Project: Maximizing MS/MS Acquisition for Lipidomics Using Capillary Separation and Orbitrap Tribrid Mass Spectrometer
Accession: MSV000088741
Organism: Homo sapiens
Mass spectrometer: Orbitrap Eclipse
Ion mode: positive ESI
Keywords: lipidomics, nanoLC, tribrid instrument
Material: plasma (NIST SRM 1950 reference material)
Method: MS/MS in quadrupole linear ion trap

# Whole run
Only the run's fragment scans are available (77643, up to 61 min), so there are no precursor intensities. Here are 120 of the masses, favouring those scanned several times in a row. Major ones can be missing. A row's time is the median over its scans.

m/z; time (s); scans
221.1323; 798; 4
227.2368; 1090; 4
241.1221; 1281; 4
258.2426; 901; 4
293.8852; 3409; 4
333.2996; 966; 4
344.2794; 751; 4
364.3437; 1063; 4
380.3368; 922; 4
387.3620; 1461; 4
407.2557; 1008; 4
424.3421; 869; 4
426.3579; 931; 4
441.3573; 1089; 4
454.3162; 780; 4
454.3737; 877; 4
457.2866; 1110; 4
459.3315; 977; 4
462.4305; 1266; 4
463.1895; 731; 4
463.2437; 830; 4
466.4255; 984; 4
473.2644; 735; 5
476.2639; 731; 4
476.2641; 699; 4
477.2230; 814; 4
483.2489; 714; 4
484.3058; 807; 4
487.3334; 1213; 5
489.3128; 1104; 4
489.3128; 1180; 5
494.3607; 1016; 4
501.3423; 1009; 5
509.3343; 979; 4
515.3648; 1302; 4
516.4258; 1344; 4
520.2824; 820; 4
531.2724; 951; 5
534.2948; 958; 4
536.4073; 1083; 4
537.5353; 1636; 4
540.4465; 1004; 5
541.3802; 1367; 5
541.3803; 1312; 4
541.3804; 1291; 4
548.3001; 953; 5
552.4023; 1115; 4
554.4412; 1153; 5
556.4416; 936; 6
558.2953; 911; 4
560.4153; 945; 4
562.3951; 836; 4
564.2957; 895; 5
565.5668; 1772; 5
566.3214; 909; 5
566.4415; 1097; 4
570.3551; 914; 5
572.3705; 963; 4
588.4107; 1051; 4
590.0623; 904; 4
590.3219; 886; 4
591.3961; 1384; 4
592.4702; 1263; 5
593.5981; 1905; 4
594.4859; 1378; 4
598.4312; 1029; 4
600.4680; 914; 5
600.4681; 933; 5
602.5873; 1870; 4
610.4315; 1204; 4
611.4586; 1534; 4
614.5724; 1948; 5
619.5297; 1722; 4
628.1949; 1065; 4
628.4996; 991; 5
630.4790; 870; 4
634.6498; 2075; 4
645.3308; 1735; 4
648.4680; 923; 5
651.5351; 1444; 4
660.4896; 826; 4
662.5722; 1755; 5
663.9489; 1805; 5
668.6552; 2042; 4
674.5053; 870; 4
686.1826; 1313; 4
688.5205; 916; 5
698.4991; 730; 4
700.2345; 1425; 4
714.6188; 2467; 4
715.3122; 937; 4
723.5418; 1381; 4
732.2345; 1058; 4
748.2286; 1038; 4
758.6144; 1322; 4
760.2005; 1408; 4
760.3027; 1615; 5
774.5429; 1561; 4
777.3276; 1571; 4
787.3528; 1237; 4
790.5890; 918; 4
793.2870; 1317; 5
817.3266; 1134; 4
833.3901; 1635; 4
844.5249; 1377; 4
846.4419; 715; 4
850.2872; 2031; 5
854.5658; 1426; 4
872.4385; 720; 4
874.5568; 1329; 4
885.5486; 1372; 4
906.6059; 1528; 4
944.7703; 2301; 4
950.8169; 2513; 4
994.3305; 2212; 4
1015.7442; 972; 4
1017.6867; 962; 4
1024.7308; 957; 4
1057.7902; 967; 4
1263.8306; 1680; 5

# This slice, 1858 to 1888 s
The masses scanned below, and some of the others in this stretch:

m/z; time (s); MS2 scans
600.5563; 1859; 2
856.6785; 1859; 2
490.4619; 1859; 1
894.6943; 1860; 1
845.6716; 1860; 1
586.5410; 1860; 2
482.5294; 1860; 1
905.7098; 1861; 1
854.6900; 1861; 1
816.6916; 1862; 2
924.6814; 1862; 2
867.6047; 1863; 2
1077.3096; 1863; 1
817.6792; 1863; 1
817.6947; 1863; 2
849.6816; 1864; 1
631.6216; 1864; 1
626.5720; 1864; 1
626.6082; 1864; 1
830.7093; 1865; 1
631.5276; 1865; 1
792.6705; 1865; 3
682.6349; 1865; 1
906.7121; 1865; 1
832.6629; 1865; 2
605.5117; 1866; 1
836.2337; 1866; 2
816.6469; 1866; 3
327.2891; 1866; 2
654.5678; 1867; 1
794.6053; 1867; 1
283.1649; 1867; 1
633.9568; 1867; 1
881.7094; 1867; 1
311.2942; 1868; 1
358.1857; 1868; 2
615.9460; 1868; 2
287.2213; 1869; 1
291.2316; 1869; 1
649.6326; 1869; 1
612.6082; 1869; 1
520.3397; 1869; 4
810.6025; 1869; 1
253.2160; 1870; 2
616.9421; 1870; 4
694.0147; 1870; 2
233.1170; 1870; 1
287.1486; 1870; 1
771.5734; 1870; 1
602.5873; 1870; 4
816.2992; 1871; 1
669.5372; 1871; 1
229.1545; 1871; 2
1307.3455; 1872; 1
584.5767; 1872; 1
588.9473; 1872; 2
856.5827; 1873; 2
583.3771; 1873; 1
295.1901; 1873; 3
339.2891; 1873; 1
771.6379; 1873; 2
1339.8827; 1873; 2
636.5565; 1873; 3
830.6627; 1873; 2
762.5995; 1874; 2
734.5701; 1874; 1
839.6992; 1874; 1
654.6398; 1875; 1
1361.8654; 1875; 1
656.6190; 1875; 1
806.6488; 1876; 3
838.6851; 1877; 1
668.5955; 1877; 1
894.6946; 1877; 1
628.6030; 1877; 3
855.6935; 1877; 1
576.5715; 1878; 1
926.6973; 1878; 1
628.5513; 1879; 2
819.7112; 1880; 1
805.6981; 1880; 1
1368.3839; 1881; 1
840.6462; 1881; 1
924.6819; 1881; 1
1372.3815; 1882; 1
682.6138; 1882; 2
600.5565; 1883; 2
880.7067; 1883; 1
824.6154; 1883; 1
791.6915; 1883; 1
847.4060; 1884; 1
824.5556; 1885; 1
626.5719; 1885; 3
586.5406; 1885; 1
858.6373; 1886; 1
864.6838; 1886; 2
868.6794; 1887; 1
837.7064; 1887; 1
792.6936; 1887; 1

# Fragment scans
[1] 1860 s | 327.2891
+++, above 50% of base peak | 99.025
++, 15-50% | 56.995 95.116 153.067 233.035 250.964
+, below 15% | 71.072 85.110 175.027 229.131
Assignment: Best ion formula, uncertain: C20H39O3+. The call may need more than this one scan.

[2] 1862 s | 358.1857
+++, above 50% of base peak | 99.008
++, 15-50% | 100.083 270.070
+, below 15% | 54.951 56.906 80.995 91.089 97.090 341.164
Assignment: Best ion formula, uncertain: C17H28NO7+.
Annotated peaks: 99.008: C4H3O3+

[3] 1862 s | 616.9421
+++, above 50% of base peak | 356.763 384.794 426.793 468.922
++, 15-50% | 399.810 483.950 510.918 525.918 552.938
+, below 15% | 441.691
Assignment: Likely inorganic or metal-containing ion.

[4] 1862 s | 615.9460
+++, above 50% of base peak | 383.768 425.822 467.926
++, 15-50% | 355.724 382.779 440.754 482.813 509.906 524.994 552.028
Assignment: Likely inorganic or metal-containing ion.

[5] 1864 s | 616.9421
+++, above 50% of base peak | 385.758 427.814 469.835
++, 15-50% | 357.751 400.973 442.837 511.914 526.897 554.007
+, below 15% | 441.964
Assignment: Likely inorganic or metal-containing ion.

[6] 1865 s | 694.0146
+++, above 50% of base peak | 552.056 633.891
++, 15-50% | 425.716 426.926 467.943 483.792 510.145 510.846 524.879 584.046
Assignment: Likely inorganic or metal-containing ion.

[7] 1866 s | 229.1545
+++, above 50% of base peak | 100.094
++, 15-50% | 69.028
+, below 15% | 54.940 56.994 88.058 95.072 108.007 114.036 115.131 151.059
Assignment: Best ion formula, uncertain: C11H21N2O3+. This scan alone may not settle the call. Some main peaks are unassigned, so the spectrum may be mixed.

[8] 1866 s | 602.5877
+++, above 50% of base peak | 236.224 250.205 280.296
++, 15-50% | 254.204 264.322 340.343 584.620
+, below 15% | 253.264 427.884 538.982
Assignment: Best ion formula, uncertain: C40H76NO2+. This scan alone may not settle the call. Some main peaks are unassigned, so the spectrum may be mixed.

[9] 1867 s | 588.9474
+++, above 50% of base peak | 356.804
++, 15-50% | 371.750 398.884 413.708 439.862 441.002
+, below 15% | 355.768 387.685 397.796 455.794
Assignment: Likely inorganic or metal-containing ion.

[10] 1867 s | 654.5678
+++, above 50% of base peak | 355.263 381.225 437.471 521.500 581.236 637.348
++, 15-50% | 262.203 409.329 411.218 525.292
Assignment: Unassigned.

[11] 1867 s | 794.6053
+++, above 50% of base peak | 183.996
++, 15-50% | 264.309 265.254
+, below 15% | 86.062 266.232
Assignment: Ion formula C46H85NO7P+; adduct and structure open. This scan alone may not settle the call.

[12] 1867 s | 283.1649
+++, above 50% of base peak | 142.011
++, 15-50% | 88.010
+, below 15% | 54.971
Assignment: Best ion formula, uncertain: C14H23N2O4+. This scan alone may not settle the call. Some main peaks are unassigned, so the spectrum may be mixed.

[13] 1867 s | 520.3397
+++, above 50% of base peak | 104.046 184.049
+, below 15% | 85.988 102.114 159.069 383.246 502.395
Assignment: Ion formula C26H51NO7P+; adduct and structure open. This scan alone may not settle the call.
Annotated peaks: 85.988: C2NO3+

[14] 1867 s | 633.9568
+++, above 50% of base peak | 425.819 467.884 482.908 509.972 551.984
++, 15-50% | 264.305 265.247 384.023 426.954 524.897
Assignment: Likely inorganic or metal-containing ion.

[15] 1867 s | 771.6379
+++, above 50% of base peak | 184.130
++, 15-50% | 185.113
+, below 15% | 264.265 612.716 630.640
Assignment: Best ion formula, uncertain: C44H88N2O6P+. This scan alone may not settle the call. Some main peaks are unassigned, so the spectrum may be mixed.

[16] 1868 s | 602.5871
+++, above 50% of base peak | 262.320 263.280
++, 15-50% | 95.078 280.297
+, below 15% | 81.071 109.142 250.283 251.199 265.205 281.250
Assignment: Best ion formula, uncertain: C40H76NO2+. This scan alone may not settle the call. Some main peaks are unassigned, so the spectrum may be mixed.

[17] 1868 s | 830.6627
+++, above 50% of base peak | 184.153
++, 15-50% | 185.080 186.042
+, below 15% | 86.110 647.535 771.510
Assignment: Best ion formula, uncertain: C47H93NO8P+. Some main peaks are unassigned, so the spectrum may be mixed.

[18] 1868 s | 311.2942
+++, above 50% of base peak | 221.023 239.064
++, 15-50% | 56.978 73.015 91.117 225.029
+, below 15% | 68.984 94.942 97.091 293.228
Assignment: Best ion formula, uncertain: C20H39O2+. Some main peaks are unassigned, so the spectrum may be mixed.

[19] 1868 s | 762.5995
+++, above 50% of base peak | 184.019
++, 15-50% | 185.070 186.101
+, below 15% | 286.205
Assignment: Best ion formula, uncertain: C42H85NO8P+. Some main peaks are unassigned, so the spectrum may be mixed.

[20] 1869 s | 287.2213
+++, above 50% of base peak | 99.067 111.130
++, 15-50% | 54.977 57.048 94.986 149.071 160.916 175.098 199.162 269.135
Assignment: Not annotated.

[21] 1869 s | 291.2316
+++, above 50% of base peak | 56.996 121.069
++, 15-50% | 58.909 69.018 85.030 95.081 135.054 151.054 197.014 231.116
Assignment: Best ion formula, uncertain: C19H31O2+. Some main peaks are unassigned, so the spectrum may be mixed.

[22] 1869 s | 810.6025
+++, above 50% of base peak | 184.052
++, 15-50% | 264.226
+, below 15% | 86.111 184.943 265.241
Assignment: Tentatively the lipid PC 38:4 (C46H84NO8P, [M+H]+). This scan alone may not settle the call.

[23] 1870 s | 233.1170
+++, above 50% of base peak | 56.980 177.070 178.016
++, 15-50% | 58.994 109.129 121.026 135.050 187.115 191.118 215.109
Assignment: Best ion formula, uncertain: C14H17O3+. Some main peaks are unassigned, so the spectrum may be mixed.

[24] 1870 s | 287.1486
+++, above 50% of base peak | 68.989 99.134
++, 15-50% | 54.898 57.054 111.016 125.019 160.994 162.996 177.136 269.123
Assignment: No annotation.

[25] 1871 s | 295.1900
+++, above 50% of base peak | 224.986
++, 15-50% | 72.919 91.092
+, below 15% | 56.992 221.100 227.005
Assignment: Likely siloxane background ion. This scan alone may not settle the call.

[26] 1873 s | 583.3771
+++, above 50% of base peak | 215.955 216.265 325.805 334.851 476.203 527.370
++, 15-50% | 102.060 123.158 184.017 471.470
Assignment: No confident match or formula.

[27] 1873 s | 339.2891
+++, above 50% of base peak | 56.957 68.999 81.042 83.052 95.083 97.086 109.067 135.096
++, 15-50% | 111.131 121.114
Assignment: No confident match or formula.

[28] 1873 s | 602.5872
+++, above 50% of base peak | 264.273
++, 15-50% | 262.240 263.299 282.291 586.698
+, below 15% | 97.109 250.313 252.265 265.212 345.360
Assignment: Best ion formula, uncertain: C40H76NO2+. Some main peaks are unassigned, so the spectrum may be mixed.

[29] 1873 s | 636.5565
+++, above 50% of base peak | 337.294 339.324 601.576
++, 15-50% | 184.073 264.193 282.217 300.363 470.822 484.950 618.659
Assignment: Best ion formula, uncertain: C39H74NO5+.

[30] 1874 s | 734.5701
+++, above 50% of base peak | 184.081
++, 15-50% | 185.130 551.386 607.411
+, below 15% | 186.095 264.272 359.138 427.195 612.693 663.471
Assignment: Ion formula C40H81NO8P+; adduct and structure open. Some main peaks are unassigned, so the spectrum may be mixed.

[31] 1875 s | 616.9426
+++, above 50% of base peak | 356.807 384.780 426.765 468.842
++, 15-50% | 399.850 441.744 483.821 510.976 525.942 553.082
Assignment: Likely inorganic or metal-containing ion.

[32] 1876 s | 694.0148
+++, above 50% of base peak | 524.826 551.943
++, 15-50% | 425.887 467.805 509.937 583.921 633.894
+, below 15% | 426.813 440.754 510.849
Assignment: Likely inorganic or metal-containing ion.

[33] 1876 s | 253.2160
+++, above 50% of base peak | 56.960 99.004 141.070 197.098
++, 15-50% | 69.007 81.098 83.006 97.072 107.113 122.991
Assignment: Best ion formula, uncertain: C16H29O2+. Some main peaks are unassigned, so the spectrum may be mixed.

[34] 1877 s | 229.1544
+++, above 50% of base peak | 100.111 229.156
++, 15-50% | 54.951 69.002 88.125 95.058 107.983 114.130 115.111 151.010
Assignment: Mass differences fit C5H7NO3 to 100.111.

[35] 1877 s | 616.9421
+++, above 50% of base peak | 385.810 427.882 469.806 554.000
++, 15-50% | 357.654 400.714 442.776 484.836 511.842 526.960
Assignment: Likely inorganic or metal-containing ion.

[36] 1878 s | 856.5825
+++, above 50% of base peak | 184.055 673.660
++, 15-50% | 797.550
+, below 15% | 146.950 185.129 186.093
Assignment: Best ion formula, uncertain: C48H84NNaO8P+. Another ion of the same compound would help confirm this.

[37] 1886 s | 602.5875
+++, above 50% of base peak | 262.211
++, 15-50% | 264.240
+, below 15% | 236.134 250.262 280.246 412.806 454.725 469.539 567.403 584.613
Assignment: Best ion formula, uncertain: C40H76NO2+. This scan alone may not settle the call. Some main peaks are unassigned, so the spectrum may be mixed.

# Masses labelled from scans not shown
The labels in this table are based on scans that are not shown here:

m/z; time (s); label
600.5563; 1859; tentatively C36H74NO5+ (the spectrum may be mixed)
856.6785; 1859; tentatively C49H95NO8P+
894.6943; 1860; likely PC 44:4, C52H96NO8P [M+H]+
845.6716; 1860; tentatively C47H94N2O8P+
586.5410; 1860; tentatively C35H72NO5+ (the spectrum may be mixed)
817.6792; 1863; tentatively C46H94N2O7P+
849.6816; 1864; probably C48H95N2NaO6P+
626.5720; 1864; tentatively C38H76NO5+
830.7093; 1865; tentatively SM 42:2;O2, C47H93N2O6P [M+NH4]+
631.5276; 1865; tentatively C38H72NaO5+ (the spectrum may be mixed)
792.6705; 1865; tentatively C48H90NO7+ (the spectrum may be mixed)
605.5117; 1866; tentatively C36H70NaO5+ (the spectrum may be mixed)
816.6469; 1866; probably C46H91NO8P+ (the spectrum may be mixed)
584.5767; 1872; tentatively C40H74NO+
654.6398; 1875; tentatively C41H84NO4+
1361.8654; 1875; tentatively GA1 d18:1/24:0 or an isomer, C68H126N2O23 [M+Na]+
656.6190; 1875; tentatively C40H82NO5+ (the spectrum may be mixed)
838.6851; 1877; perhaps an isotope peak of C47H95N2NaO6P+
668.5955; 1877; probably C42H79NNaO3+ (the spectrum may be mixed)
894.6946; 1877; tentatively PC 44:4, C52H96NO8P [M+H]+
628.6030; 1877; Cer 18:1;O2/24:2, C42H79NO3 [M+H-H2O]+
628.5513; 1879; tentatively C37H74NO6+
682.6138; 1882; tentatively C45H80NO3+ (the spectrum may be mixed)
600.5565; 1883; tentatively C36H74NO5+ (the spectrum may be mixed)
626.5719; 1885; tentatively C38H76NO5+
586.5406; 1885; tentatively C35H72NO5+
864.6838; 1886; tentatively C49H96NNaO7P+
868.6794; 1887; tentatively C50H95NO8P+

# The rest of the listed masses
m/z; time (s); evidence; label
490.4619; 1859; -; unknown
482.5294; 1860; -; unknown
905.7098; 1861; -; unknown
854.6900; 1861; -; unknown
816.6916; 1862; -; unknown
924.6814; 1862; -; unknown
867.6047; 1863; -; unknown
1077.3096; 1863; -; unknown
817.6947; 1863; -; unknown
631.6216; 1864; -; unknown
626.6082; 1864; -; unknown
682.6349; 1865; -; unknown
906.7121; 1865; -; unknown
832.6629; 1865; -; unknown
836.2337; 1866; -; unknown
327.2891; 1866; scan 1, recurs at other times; tentatively C20H39O3+ (perhaps background, or a peak's tail)
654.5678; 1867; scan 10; unknown
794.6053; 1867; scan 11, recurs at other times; probably C46H85NO7P+ (perhaps background, or a peak's tail)
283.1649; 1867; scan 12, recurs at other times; tentatively C14H23N2O4+ (the spectrum may be mixed) (perhaps background, or a peak's tail)
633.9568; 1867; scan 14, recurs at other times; probably an inorganic or metal-containing ion (perhaps background, or a peak's tail)
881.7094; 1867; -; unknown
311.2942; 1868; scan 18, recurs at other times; tentatively C20H39O2+ (the spectrum may be mixed) (perhaps background, or a peak's tail)
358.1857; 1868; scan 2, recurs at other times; tentatively C17H28NO7+ (perhaps background, or a peak's tail)
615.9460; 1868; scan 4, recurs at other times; probably an inorganic or metal-containing ion (perhaps background, or a peak's tail)
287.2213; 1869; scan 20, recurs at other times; unknown (perhaps background, or a peak's tail)
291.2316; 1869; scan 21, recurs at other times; tentatively C19H31O2+ (the spectrum may be mixed) (perhaps background, or a peak's tail)
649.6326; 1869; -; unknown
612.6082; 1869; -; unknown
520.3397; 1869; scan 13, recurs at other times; probably C26H51NO7P+ (perhaps background, or a peak's tail)
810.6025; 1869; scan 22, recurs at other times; tentatively PC 38:4, C46H84NO8P [M+H]+ (perhaps background, or a peak's tail)
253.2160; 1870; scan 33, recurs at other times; tentatively C16H29O2+ (the spectrum may be mixed) (perhaps background, or a peak's tail)
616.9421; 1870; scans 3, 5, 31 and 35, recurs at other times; probably an inorganic or metal-containing ion (perhaps background, or a peak's tail)
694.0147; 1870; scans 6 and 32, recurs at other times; probably an inorganic or metal-containing ion (perhaps background, or a peak's tail)
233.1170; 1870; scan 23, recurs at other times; tentatively C14H17O3+ (the spectrum may be mixed) (perhaps background, or a peak's tail)
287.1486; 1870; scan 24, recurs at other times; unknown (perhaps background, or a peak's tail)
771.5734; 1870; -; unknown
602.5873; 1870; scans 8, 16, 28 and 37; tentatively C40H76NO2+ (the spectrum may be mixed)
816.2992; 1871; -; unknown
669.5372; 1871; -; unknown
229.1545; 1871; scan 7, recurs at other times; tentatively C11H21N2O3+ (the spectrum may be mixed) (perhaps background, or a peak's tail)
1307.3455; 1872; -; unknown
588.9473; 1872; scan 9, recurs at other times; probably an inorganic or metal-containing ion (perhaps background, or a peak's tail)
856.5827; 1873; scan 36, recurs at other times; tentatively C48H84NNaO8P+ (perhaps background, or a peak's tail)
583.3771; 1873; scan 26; unknown
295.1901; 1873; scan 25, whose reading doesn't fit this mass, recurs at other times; unknown (perhaps background, or a peak's tail)
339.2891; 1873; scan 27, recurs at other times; unknown (perhaps background, or a peak's tail)
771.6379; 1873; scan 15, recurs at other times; tentatively C44H88N2O6P+ (the spectrum may be mixed) (perhaps background, or a peak's tail)
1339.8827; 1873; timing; probably [M+H]+ of the molecule that gives 1361.8654 (tentatively GA1 d18:1/24:0 or an isomer)
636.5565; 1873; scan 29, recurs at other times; tentatively C39H74NO5+ (perhaps background, or a peak's tail)
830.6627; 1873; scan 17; tentatively C47H93NO8P+ (the spectrum may be mixed)
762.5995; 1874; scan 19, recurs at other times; tentatively C42H85NO8P+ (the spectrum may be mixed) (perhaps background, or a peak's tail)
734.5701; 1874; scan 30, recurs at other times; probably C40H81NO8P+ (the spectrum may be mixed) (perhaps background, or a peak's tail)
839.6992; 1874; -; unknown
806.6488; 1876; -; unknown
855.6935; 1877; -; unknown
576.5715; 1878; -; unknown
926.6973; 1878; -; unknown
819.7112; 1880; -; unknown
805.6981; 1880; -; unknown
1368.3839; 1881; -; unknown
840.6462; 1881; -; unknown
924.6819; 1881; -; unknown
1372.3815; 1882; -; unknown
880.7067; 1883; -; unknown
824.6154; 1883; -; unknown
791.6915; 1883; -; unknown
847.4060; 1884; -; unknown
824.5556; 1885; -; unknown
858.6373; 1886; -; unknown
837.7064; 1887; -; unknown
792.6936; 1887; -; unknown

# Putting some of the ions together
- At 1875 s, 2 masses probably come from one molecule, tentatively GA1 d18:1/24:0 or an isomer (C68H126N2O23): 1361.8654 [M+Na]+ and 1339.8827 [M+H]+.